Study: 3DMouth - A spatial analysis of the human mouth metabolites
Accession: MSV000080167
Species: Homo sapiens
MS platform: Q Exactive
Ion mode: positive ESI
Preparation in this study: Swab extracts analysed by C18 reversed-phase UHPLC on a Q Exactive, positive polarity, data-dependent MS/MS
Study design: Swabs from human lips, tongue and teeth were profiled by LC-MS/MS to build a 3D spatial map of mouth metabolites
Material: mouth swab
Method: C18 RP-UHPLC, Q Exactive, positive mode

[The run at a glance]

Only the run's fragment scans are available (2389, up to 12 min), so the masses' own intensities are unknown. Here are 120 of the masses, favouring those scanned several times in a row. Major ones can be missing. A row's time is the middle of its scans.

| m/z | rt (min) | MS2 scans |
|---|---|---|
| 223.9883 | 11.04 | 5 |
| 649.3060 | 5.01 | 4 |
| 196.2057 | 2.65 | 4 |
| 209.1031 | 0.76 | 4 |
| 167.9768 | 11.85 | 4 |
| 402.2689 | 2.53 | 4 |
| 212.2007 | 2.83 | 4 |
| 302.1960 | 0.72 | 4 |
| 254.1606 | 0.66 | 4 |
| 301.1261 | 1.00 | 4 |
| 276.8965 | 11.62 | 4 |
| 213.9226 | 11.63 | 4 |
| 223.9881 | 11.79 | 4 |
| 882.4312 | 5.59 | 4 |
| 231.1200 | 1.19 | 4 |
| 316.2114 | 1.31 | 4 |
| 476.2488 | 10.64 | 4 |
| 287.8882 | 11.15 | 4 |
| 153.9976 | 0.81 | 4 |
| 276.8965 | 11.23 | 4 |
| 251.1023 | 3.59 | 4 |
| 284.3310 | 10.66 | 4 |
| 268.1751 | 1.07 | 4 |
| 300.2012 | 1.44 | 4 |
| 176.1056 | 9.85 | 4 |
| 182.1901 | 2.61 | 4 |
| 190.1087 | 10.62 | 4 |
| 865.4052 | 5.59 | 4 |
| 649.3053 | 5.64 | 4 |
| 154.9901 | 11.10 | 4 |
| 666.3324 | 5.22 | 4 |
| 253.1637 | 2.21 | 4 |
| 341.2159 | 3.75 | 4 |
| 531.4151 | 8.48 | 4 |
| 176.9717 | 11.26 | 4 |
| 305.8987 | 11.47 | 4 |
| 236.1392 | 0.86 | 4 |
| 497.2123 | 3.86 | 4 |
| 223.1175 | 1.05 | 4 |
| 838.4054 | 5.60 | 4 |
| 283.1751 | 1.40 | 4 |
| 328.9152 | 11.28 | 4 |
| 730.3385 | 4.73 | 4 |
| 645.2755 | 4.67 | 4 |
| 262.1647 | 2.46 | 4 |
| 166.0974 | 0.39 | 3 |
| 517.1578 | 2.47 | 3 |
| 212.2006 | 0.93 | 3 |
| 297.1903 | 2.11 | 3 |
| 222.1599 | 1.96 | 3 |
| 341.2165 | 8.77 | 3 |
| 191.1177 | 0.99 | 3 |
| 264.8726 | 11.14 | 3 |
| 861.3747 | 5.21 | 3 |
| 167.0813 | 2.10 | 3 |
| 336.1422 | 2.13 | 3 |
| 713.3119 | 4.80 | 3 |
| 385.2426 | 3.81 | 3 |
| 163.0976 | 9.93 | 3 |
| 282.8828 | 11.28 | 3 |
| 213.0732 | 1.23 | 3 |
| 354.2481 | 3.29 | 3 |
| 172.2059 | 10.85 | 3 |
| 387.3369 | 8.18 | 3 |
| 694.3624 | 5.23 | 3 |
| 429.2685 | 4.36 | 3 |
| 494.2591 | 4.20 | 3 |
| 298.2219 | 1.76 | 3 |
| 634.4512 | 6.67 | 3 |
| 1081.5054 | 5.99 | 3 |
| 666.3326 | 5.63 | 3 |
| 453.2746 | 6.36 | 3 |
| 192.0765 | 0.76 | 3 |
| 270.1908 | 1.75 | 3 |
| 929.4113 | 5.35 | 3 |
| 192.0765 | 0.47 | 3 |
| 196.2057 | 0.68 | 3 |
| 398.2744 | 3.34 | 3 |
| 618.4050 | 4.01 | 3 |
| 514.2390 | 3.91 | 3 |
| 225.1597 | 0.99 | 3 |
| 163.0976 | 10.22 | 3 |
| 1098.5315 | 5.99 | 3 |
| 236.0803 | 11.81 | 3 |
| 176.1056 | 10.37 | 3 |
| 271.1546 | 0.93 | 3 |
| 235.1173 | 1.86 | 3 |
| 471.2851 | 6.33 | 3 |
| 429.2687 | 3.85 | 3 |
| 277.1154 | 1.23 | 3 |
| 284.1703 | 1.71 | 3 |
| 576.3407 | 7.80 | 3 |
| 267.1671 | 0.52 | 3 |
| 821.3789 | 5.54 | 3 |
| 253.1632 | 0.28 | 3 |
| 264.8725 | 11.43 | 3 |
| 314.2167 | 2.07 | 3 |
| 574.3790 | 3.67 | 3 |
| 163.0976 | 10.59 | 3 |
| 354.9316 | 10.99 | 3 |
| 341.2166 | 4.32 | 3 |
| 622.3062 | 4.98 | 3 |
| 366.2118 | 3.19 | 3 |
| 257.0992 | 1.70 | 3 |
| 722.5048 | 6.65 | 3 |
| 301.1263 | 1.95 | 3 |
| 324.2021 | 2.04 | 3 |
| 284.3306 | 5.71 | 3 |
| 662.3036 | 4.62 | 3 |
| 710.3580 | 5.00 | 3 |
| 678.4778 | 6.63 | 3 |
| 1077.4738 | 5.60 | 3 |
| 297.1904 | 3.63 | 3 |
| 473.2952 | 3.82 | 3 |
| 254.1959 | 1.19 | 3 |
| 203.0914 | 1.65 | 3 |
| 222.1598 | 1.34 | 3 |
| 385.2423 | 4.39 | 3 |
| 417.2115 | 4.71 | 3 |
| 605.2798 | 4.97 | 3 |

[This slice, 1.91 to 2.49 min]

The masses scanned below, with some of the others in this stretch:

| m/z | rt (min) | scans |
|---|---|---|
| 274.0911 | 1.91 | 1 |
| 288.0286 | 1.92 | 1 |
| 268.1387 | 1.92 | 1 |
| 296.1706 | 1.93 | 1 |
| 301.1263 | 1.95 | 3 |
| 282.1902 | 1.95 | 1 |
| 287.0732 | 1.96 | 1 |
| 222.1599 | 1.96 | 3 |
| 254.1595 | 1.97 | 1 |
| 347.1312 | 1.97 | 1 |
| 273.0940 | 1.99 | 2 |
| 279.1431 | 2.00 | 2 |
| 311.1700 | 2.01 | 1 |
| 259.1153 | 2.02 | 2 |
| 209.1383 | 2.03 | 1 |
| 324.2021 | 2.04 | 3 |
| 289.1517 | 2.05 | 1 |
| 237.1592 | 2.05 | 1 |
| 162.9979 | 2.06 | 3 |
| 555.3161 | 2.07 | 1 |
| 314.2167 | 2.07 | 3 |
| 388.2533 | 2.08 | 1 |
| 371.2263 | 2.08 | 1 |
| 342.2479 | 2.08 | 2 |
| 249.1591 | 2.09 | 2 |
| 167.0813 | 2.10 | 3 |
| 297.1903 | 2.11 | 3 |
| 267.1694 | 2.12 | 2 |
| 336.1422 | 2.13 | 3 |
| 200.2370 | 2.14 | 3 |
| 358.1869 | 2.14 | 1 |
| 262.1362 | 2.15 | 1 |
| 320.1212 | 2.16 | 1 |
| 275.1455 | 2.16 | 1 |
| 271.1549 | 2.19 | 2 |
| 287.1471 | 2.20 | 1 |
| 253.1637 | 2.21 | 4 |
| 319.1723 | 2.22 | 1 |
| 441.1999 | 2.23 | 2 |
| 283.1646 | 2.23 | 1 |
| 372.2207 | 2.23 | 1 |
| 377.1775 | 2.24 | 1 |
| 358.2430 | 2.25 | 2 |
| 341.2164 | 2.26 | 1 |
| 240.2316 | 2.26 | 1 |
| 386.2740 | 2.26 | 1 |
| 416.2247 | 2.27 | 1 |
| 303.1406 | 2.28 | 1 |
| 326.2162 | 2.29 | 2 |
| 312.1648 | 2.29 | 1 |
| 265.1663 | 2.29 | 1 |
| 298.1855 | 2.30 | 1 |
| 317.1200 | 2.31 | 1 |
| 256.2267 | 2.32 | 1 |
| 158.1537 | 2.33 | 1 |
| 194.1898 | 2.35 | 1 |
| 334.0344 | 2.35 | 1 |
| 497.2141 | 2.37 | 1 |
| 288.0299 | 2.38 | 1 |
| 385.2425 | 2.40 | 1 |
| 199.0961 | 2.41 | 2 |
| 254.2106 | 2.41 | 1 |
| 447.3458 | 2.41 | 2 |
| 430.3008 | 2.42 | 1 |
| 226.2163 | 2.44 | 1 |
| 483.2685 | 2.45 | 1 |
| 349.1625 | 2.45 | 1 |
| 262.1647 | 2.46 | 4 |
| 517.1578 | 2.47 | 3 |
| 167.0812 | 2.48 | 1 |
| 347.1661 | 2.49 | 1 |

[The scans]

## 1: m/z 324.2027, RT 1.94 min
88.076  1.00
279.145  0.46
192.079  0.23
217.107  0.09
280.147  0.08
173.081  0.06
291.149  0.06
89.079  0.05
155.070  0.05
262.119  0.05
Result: Best ion formula, uncertain: C14H30NO7+. Another ion of the same compound would help confirm this. Estimated probability 0.85.
Peak assignments: m/z 88.076 C4H10NO+; m/z 173.081 C8H13O4+; m/z 192.079 C11H12O3+•; m/z 279.145 C12H23O7+ loss of C2H7N

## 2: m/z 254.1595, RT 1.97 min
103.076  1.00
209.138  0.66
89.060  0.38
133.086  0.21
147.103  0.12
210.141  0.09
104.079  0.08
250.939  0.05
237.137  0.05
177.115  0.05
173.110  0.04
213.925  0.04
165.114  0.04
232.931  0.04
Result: [M+NH4]+ of C10H20O6; a weak lead is 2-[2-[2-(2-methoxyethoxy)ethoxy]ethoxy]ethyl formate, COCCOCCOCCOCCOC=O or something close to it. Estimated probability 0.51. Likely class: Carboxylic acids and derivatives.
Peak assignments: m/z 89.060 C4H9O2+; m/z 103.076 C5H11O2+; m/z 209.138 C9H21O5+ loss of CH3NO
Candidates for C10H20O6 [M+NH4]+, with the chance of each: 35% 2-[2-[2-(2-methoxyethoxy)ethoxy]ethoxy]ethyl formate, COCCOCCOCCOCCOC=O; 65% none of these

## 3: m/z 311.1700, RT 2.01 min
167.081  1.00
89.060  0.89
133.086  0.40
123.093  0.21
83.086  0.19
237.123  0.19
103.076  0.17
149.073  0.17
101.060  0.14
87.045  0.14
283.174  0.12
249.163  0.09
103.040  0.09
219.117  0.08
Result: Best ion formula, uncertain: C13H27O8+. Estimated probability 0.69.
Peak assignments: m/z 83.086 C6H11+; m/z 89.060 C4H9O2+; m/z 101.060 C5H9O2+; m/z 103.076 C5H11O2+; m/z 283.174 C12H27O7+ loss of CO

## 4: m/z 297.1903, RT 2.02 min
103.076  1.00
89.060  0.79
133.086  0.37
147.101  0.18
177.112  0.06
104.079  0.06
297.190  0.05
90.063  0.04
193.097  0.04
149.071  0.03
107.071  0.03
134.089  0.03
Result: [M+H]+ of C13H28O7; a weak lead is hexaethylene glycol monomethyl ether, COCCOCCOCCOCCOCCOCCO or something close to it. Estimated probability 0.52. Likely class: Organooxygen compounds.
Peak assignments: m/z 89.060 C4H9O2+; m/z 103.076 C5H11O2+; m/z 147.101 C7H15O3+; m/z 177.112 C8H17O4+; m/z 297.190 C13H29O7+ precursor
Candidates for C13H28O7 [M+H]+, with the chance of each: 45% hexaethylene glycol monomethyl ether, COCCOCCOCCOCCOCCOCCO; 55% none of these

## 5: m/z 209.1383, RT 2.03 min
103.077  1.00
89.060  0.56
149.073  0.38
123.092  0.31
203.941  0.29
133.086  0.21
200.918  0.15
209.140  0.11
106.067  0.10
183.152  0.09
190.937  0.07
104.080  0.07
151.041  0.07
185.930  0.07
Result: Ion formula C9H21O5+; adduct and structure open. May be an in-source fragment.

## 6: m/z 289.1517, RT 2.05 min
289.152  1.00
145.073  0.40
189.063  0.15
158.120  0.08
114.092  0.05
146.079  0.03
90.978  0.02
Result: Best ion formula, uncertain: C14H22N2NaO3+. Estimated probability 0.69.
Peak assignments: m/z 114.092 C6H12NO+; m/z 145.073 C7H10N2Na+; m/z 189.063 C8H10N2NaO2+; m/z 289.152 C14H22N2NaO3+ precursor

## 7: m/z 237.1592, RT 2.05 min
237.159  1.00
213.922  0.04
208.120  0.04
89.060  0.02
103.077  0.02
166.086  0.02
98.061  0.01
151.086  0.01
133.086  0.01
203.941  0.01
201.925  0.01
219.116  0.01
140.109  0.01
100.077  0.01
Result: Best ion formula, uncertain: C13H21N2O2+. This scan alone may not settle the call.

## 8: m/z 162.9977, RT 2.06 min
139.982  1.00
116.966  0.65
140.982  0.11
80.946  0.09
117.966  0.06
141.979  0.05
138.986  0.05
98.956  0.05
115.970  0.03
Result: Likely inorganic or metal-containing ion. Estimated probability 0.80.

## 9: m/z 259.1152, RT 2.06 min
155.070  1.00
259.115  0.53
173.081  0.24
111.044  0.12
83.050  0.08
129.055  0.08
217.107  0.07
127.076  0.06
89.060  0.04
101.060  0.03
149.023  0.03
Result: Appears at about the same time as scan 2, and together they fit one molecule, C10H20O6, as [M+NH4]+ there and [M+Na]+ here. Going by this scan only: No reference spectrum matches. No confident formula. Small ions: 83.050 C5H7O+.

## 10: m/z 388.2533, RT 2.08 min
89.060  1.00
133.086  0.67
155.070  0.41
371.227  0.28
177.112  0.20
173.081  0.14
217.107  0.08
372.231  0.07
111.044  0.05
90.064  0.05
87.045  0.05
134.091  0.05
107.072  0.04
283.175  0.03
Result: [M+NH4]+ of C16H34O9; best candidate, uncertain: Octaethylene glycol, OCCOCCOCCOCCOCCOCCOCCOCCO. Estimated probability 0.54. Likely class: Organooxygen compounds.
Peak assignments: m/z 89.060 C4H9O2+; m/z 111.044 C6H7O2+; m/z 173.081 C8H13O4+; m/z 177.112 C8H17O4+; m/z 371.227 C16H35O9+ loss of NH3
Candidates for C16H34O9 [M+NH4]+, with the chance of each: 54% Octaethylene glycol, OCCOCCOCCOCCOCCOCCOCCOCCO; 46% none of these

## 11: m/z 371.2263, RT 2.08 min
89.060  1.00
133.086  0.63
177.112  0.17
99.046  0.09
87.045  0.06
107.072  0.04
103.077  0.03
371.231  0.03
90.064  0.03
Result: Elutes with scan 10, and together they fit one molecule, C16H34O9, as [M+NH4]+ there and [M+H]+ here. C16H34O9, seen as [M+H]+; assigned to Octaethylene glycol, OCCOCCOCCOCCOCCOCCOCCOCCO. Estimated probability 0.91. Likely class: Organooxygen compounds.
Peak assignments: m/z 87.045 C4H7O2+; m/z 89.060 C4H9O2+; m/z 177.112 C8H17O4+; m/z 371.231 C16H35O9+ precursor
Candidates for C16H34O9 [M+H]+, with the chance of each: 91% Octaethylene glycol, OCCOCCOCCOCCOCCOCCOCCOCCO; 9% none of these

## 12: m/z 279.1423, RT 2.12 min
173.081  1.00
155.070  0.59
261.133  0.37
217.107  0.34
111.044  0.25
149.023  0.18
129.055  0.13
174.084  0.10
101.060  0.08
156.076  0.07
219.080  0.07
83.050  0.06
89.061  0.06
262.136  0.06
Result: [M+H]+ of C12H22O7; a weak lead is O=C(CCCCC(=O)OCCOCCO)OCCO or something close to it. Estimated probability 0.52. Likely class: Fatty Acyls.
Peak assignments: m/z 101.060 C5H9O2+; m/z 111.044 C6H7O2+; m/z 129.055 C6H9O3+; m/z 149.023 C8H5O3+; m/z 173.081 C8H13O4+; m/z 217.107 C10H17O5+ loss of C2H6O2; m/z 261.133 C12H21O6+ loss of H2O
Candidates for C12H22O7 [M+H]+, with the chance of each: 27% O=C(CCCCC(=O)OCCOCCO)OCCO; 3% 6-[2-[2-(2-hydroxyethoxy)ethoxy]ethoxy]-6-oxohexanoic acid, O=C(O)CCCCC(=O)OCCOCCOCCO; 70% none of these

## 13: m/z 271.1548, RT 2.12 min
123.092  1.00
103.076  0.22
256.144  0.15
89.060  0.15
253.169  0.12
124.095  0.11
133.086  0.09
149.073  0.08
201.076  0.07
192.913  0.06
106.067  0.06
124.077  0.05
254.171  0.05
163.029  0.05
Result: Likely formula C15H18N4O ([M+H]+, ion C15H19N4O+). Estimated probability 0.74. Likely class: Benzene and substituted derivatives. This scan alone may not settle the call.
Peak assignments: m/z 123.092 C7H11N2+; m/z 124.077 C7H10NO+
Candidates for C15H18N4O [M+H]+, with the chance of each: 12% 1,3-bis(3-amino-4-methylphenyl)urea, Cc1ccc(NC(=O)Nc2ccc(C)c(N)c2)cc1N; 10% 1,3-bis(5-amino-2-methylphenyl)urea, Cc1ccc(N)cc1NC(=O)Nc1cc(N)ccc1C; 78% none of these

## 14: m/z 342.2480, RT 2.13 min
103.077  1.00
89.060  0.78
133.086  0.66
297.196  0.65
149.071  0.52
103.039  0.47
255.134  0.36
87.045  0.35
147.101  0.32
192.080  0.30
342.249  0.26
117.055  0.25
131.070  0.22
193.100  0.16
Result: Best ion formula, uncertain: C15H36NO7+. This scan alone may not settle the call.

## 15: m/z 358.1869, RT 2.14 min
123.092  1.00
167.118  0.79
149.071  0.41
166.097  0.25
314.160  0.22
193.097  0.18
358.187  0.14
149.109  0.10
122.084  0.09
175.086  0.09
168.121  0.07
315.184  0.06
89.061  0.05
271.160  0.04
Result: Likely formula C18H23N5O3 ([M+H]+, ion C18H24N5O3+). Estimated probability 0.87.
Peak assignments: m/z 123.092 C7H11N2+; m/z 149.071 C8H9N2O+; m/z 166.097 C8H12N3O+; m/z 167.118 C9H15N2O+; m/z 175.086 C10H11N2O+; m/z 193.097 C10H13N2O2+; m/z 314.160 C16H20N5O2+ loss of C2H4O; m/z 315.184 C17H23N4O2+ loss of HNCO; m/z 358.187 C18H24N5O3+ precursor

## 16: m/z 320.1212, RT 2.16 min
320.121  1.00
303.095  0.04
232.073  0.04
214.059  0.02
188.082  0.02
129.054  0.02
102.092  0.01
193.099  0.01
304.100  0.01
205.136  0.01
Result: Likely formula C13H19N3O5 ([M+Na]+, ion C13H19N3NaO5+). Estimated probability 0.88.
Peak assignments: m/z 102.092 C5H12NO+; m/z 188.082 C10H10N3O+; m/z 214.059 C9H9N3NaO2+; m/z 232.073 C11H10N3O3+; m/z 303.095 C13H16N2NaO5+ loss of NH3; m/z 320.121 C13H19N3NaO5+ precursor

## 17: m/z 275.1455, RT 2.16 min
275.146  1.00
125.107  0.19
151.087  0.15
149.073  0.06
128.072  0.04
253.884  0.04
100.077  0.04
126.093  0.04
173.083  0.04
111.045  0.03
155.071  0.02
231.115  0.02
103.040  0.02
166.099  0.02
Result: Ion formula C11H24NaO6+; adduct and structure open. Another ion of the same compound would help confirm this.

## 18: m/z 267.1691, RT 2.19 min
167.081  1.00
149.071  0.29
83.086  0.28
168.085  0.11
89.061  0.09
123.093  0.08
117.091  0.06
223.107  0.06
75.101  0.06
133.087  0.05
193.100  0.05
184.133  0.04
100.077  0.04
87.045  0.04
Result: Best ion formula, uncertain: C14H23N2O3+. Estimated probability 0.86.
Peak assignments: m/z 83.086 C6H11+; m/z 117.091 C6H13O2+; m/z 149.071 C8H9N2O+; m/z 167.081 C8H11N2O2+; m/z 184.133 C10H18NO2+ loss of C4H5NO; m/z 223.107 C11H15N2O3+ loss of C3H8

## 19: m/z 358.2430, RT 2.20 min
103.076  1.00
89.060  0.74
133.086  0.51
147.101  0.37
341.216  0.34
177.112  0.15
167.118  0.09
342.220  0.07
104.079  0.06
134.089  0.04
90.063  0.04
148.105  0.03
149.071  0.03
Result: Likely COCCOCCOCCOCCOCCOCCOCCO (C15H32O8, [M+NH4]+). Estimated probability 0.76. Likely class: Organooxygen compounds.
Peak assignments: m/z 89.060 C4H9O2+; m/z 103.076 C5H11O2+; m/z 147.101 C7H15O3+; m/z 177.112 C8H17O4+; m/z 341.216 C15H33O8+ loss of NH3
Candidates for C15H32O8 [M+NH4]+, with the chance of each: 76% COCCOCCOCCOCCOCCOCCOCCO; 24% none of these

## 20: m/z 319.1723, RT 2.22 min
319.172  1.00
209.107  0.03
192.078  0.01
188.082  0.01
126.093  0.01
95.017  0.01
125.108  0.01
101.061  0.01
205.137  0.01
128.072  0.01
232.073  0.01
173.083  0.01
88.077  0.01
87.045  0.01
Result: Ion formula C13H28NaO7+; adduct and structure open. Another ion of the same compound would help confirm this.

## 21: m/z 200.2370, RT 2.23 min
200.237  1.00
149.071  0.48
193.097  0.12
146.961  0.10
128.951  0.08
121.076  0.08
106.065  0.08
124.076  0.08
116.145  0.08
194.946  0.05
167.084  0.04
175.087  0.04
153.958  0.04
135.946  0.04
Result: Best ion formula, uncertain: C13H30N+. This scan alone may not settle the call.

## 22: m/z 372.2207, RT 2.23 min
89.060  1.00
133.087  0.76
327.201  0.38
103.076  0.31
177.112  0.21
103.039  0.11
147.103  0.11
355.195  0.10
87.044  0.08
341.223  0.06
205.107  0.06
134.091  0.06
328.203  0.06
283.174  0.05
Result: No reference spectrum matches. No confident formula. Small ions: 103.039 C4H7O3+, 89.060 C4H9O2+, 87.044 C4H7O2+.

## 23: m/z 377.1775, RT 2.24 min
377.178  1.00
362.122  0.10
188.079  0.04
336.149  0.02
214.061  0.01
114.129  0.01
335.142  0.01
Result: Best ion formula, uncertain: C15H30NaO9+. Another ion of the same compound would help confirm this.

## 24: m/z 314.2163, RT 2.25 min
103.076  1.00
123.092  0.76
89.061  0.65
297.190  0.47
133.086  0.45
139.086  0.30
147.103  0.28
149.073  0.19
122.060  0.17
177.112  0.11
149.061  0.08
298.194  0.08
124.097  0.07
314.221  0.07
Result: This mass peaks at the same time as that of scan 4, and the two masses fit one molecule, C13H28O7, as [M+H]+ there and [M+NH4]+ here. That would make the ion C13H32NO7+.

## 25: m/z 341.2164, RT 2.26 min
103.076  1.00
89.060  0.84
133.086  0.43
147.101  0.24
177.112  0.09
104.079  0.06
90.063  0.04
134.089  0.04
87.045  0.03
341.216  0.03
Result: Appears at about the same time as scan 19, and the two masses fit one molecule, C15H32O8, as [M+NH4]+ there and [M+H]+ here. [M+H]+ of C15H32O8; a weak lead is COCCOCCOCCOCCOCCOCCOCCO or something close to it. Estimated probability 0.52. Likely class: Organooxygen compounds.
Peak assignments: m/z 89.060 C4H9O2+; m/z 103.076 C5H11O2+; m/z 147.101 C7H15O3+; m/z 177.112 C8H17O4+; m/z 341.216 C15H33O8+ precursor
Candidates for C15H32O8 [M+H]+, with the chance of each: 41% COCCOCCOCCOCCOCCOCCOCCO; 59% none of these

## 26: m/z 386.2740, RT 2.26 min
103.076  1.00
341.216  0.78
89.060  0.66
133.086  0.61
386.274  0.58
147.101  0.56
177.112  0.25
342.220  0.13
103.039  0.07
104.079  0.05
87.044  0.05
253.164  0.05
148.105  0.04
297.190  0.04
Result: Best ion formula, uncertain: C17H40NO8+. Estimated probability 0.59.
Peak assignments: m/z 87.044 C4H7O2+; m/z 89.060 C4H9O2+; m/z 103.039 C4H7O3+; m/z 103.076 C5H11O2+; m/z 147.101 C7H15O3+; m/z 177.112 C8H17O4+; m/z 253.164 C11H25O6+; m/z 297.190 C13H29O7+ loss of C4H11NO; m/z 341.216 C15H33O8+ loss of C2H7N; m/z 386.274 C17H40NO8+ precursor

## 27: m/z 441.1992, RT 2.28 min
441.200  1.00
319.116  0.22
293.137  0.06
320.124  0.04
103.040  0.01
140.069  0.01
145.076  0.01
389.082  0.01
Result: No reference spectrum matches. Formula candidates: C19H29N4O8+ 0.13.

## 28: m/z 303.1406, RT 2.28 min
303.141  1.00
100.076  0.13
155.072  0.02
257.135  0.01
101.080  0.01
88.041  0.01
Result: Best ion formula, uncertain: C12H24NaO7+. Another ion of the same compound would help confirm this.

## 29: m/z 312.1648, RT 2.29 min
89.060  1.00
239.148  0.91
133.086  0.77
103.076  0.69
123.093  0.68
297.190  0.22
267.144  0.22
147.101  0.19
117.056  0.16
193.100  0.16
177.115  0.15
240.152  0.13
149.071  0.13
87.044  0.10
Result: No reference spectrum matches. Formula candidates: C12H26NO8+ 0.10. Mass differences fit CH3NO to 267.144. Small ions: 89.060 C4H9O2+, 87.044 C4H7O2+.

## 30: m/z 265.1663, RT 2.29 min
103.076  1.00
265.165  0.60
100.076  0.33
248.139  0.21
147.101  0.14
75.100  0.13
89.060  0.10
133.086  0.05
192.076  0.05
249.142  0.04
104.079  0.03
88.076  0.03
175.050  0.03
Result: Best ion formula, uncertain: C13H21N4O2+. This scan alone may not settle the call. Estimated probability 0.76.
Peak assignments: m/z 100.076 C5H10NO+; m/z 103.076 C5H11O2+; m/z 192.076 C9H10N3O2+ loss of C4H11N; m/z 248.139 C13H18N3O2+ loss of NH3; m/z 265.165 C13H21N4O2+ precursor

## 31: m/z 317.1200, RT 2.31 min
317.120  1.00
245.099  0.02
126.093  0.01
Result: Likely formula C12H22O8 ([M+Na]+, ion C12H22NaO8+). This scan alone may not settle the call. Estimated probability 0.70.
Peak assignments: m/z 245.099 C9H18NaO6+ loss of C3H4O2; m/z 317.120 C12H22NaO8+ precursor
Candidates for C12H22O8 [M+Na]+, with the chance of each: 26% O=C(O)CCOCCOCCOCCOCCC(=O)O; 4% C=CC(=O)OCC(O)COCC(O)COCC(O)CO; 70% none of these

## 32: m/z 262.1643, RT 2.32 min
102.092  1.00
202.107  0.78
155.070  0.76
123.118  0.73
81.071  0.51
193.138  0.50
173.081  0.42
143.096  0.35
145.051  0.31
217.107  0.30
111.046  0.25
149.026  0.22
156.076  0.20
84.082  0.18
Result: Best ion formula, uncertain: C12H24NO5+. This scan alone may not settle the call.

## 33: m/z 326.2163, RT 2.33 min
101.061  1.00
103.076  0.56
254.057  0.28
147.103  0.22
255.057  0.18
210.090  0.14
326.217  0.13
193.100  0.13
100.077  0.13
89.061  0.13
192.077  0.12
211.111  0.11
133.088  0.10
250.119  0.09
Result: Best ion formula, uncertain: C14H32NO7+. This scan alone may not settle the call.

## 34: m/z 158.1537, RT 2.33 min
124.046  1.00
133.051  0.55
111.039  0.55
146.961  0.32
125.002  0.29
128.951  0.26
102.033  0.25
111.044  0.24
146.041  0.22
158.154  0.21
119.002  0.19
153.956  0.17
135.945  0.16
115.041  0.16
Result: Best ion formula, uncertain: C9H20NO+. Some main peaks are unassigned, so the spectrum may be mixed.

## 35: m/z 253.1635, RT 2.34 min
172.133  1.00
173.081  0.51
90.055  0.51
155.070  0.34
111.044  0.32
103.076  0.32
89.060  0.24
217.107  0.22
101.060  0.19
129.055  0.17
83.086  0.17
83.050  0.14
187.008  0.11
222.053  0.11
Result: Best ion formula, uncertain: C11H25O6+. This scan alone may not settle the call. Estimated probability 0.64.
Peak assignments: m/z 83.050 C5H7O+; m/z 83.086 C6H11+; m/z 89.060 C4H9O2+; m/z 101.060 C5H9O2+; m/z 103.076 C5H11O2+; m/z 111.044 C6H7O2+; m/z 129.055 C6H9O3+; m/z 173.081 C8H13O4+

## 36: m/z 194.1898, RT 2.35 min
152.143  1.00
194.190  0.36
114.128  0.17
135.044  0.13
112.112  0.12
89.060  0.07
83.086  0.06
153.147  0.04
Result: Best ion formula, uncertain: C13H24N+. Estimated probability 0.69.
Peak assignments: m/z 83.086 C6H11+; m/z 112.112 C7H14N+ loss of C6H10; m/z 114.128 C7H16N+ loss of C6H8; m/z 152.143 C10H18N+ loss of C3H6; m/z 194.190 C13H24N+ precursor

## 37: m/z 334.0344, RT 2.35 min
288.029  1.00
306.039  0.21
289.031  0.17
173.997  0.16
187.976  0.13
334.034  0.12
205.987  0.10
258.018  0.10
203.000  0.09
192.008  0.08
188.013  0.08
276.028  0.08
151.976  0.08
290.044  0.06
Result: Likely iron adduct ion: FeC11H18O8+. Estimated probability 0.80.

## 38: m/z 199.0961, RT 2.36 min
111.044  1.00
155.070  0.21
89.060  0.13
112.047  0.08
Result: Best ion formula, uncertain: C10H15O4+. Estimated probability 0.69.
Peak assignments: m/z 89.060 C4H9O2+; m/z 111.044 C6H7O2+ loss of C4H8O2

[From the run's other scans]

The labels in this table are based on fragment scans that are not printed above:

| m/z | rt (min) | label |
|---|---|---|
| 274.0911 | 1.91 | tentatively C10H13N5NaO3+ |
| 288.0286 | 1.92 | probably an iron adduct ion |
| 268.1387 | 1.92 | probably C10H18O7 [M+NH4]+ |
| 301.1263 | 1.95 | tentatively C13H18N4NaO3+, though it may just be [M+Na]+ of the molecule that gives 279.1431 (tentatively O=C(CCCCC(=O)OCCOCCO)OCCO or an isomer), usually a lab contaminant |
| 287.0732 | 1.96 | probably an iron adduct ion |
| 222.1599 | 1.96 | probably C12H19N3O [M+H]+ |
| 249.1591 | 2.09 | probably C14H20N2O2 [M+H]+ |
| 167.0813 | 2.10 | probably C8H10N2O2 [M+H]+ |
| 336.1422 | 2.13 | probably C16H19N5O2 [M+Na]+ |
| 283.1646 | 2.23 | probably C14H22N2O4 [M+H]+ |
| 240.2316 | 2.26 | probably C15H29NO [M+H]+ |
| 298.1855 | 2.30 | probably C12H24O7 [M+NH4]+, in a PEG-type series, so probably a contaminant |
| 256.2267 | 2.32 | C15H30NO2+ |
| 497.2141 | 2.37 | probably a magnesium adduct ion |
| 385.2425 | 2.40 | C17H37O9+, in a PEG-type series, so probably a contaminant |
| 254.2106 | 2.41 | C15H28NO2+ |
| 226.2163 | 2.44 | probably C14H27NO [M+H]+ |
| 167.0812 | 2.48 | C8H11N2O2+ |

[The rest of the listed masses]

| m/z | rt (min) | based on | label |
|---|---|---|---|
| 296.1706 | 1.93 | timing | probably [M+NH4]+ of the molecule that gives 279.1431 (tentatively O=C(CCCCC(=O)OCCOCCO)OCCO or an isomer), usually a lab contaminant |
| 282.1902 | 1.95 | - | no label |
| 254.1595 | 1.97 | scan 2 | tentatively 2-[2-[2-(2-methoxyethoxy)ethoxy]ethoxy]ethyl formate or an isomer, C10H20O6 [M+NH4]+, usually a lab contaminant |
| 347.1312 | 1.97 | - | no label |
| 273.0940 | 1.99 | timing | probably [M+Na]+ of the molecule that gives 268.1387 (C10H18O7) |
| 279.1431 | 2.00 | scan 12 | tentatively O=C(CCCCC(=O)OCCOCCO)OCCO or an isomer, C12H22O7 [M+H]+, usually a lab contaminant |
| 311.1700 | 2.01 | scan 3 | tentatively C13H27O8+ |
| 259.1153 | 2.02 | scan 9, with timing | probably [M+Na]+ of the molecule that gives 254.1595 (C10H20O6), usually a lab contaminant |
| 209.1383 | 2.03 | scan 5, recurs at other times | probably C9H21O5+ (perhaps background, or a peak's tail) |
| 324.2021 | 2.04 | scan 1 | tentatively C14H30NO7+ |
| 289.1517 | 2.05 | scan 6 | tentatively C14H22N2NaO3+ |
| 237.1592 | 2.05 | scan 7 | tentatively C13H21N2O2+ |
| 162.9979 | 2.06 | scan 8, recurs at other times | probably an inorganic or metal-containing ion (perhaps background, or a peak's tail) |
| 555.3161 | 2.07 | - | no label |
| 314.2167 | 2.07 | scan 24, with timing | probably [M+NH4]+ of the molecule that gives 297.1903 (tentatively hexaethylene glycol monomethyl ether or an isomer), usually a lab contaminant |
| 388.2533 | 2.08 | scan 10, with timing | probably [M+NH4]+ of the molecule that gives 371.2263 (Octaethylene glycol), usually a lab contaminant |
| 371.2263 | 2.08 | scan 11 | Octaethylene glycol, C16H34O9 [M+H]+, usually a lab contaminant |
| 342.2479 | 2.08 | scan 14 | tentatively C15H36NO7+, in a PEG-type series, so probably a contaminant |
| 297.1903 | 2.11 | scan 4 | tentatively hexaethylene glycol monomethyl ether or an isomer, C13H28O7 [M+H]+, usually a lab contaminant |
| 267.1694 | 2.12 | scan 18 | tentatively C14H23N2O3+ |
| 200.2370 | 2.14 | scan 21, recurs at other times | tentatively C13H30N+ (perhaps background, or a peak's tail) |
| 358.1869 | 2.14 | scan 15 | probably C18H23N5O3 [M+H]+ |
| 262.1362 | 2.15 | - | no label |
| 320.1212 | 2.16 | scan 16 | probably C13H19N3O5 [M+Na]+ |
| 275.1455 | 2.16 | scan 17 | probably C11H24NaO6+ |
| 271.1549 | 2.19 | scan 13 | probably C15H18N4O [M+H]+ |
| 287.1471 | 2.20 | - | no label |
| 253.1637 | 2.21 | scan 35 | tentatively C11H25O6+, in a PEG-type series, so probably a contaminant |
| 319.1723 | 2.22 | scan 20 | probably C13H28NaO7+ |
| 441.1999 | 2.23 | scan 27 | no label |
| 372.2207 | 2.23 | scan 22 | no label |
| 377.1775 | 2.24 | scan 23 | tentatively C15H30NaO9+ |
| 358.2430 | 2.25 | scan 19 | likely COCCOCCOCCOCCOCCOCCOCCO, C15H32O8 [M+NH4]+, usually a lab contaminant |
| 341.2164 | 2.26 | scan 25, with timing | probably [M+H]+ of the molecule that gives 358.2430 (likely COCCOCCOCCOCCOCCOCCOCCO), usually a lab contaminant |
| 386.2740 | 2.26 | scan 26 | tentatively C17H40NO8+, in a PEG-type series, so probably a contaminant |
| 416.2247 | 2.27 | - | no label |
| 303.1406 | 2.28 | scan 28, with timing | probably [M+Na]+ of the molecule that gives 298.1855 (C12H24O7), in a PEG-type series, so probably a contaminant |
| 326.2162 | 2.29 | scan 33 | tentatively C14H32NO7+ |
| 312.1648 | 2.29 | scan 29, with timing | probably [M+NH4]+ of the molecule that gives 317.1200 (C12H22O8) |
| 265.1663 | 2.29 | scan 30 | tentatively C13H21N4O2+ |
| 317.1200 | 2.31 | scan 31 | probably C12H22O8 [M+Na]+ |
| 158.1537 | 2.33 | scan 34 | tentatively C9H20NO+ (the spectrum may be mixed) |
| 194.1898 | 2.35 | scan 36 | tentatively C13H24N+ |
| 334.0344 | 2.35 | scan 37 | probably an iron adduct ion |
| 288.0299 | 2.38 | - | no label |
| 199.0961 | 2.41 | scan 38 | tentatively C10H15O4+ |
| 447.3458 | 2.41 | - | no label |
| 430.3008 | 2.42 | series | probably a PEG-type polymer or detergent, in a series with steps of C2H4O |
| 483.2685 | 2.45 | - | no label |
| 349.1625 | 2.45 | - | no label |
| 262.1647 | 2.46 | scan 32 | tentatively C12H24NO5+, in a PEG-type series, so probably a contaminant |
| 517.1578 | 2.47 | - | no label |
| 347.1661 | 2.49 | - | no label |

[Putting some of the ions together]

- At 1.92 min, 2 masses probably come from one molecule, C10H18O7: 268.1387 [M+NH4]+ and 273.0940 [M+Na]+.
- At 1.97 min, 2 masses probably come from one molecule, tentatively 2-[2-[2-(2-methoxyethoxy)ethoxy]ethoxy]ethyl formate or an isomer (C10H20O6), usually a lab contaminant: 254.1595 [M+NH4]+ and 259.1153 [M+Na]+.
- At 2.00 min, 2 masses probably come from one molecule, tentatively O=C(CCCCC(=O)OCCOCCO)OCCO or an isomer (C12H22O7), usually a lab contaminant: 279.1431 [M+H]+ and 296.1706 [M+NH4]+.
- At 2.08 min, 2 masses probably come from one molecule, Octaethylene glycol (C16H34O9), usually a lab contaminant: 371.2263 [M+H]+ and 388.2533 [M+NH4]+.
- At 2.11 min, 2 masses probably come from one molecule, tentatively hexaethylene glycol monomethyl ether or an isomer (C13H28O7), usually a lab contaminant: 297.1903 [M+H]+ and 314.2167 [M+NH4]+.
- At 2.25 min, 2 masses probably come from one molecule, likely COCCOCCOCCOCCOCCOCCOCCO (C15H32O8), usually a lab contaminant: 358.2430 [M+NH4]+ and 341.2164 [M+H]+.
- At 2.30 min, 2 masses probably come from one molecule, C12H24O7, in a PEG-type series, so probably a contaminant: 298.1855 [M+NH4]+ and 303.1406 [M+Na]+.
- At 2.31 min, 2 masses probably come from one molecule, C12H22O8: 317.1200 [M+Na]+ and 312.1648 [M+NH4]+.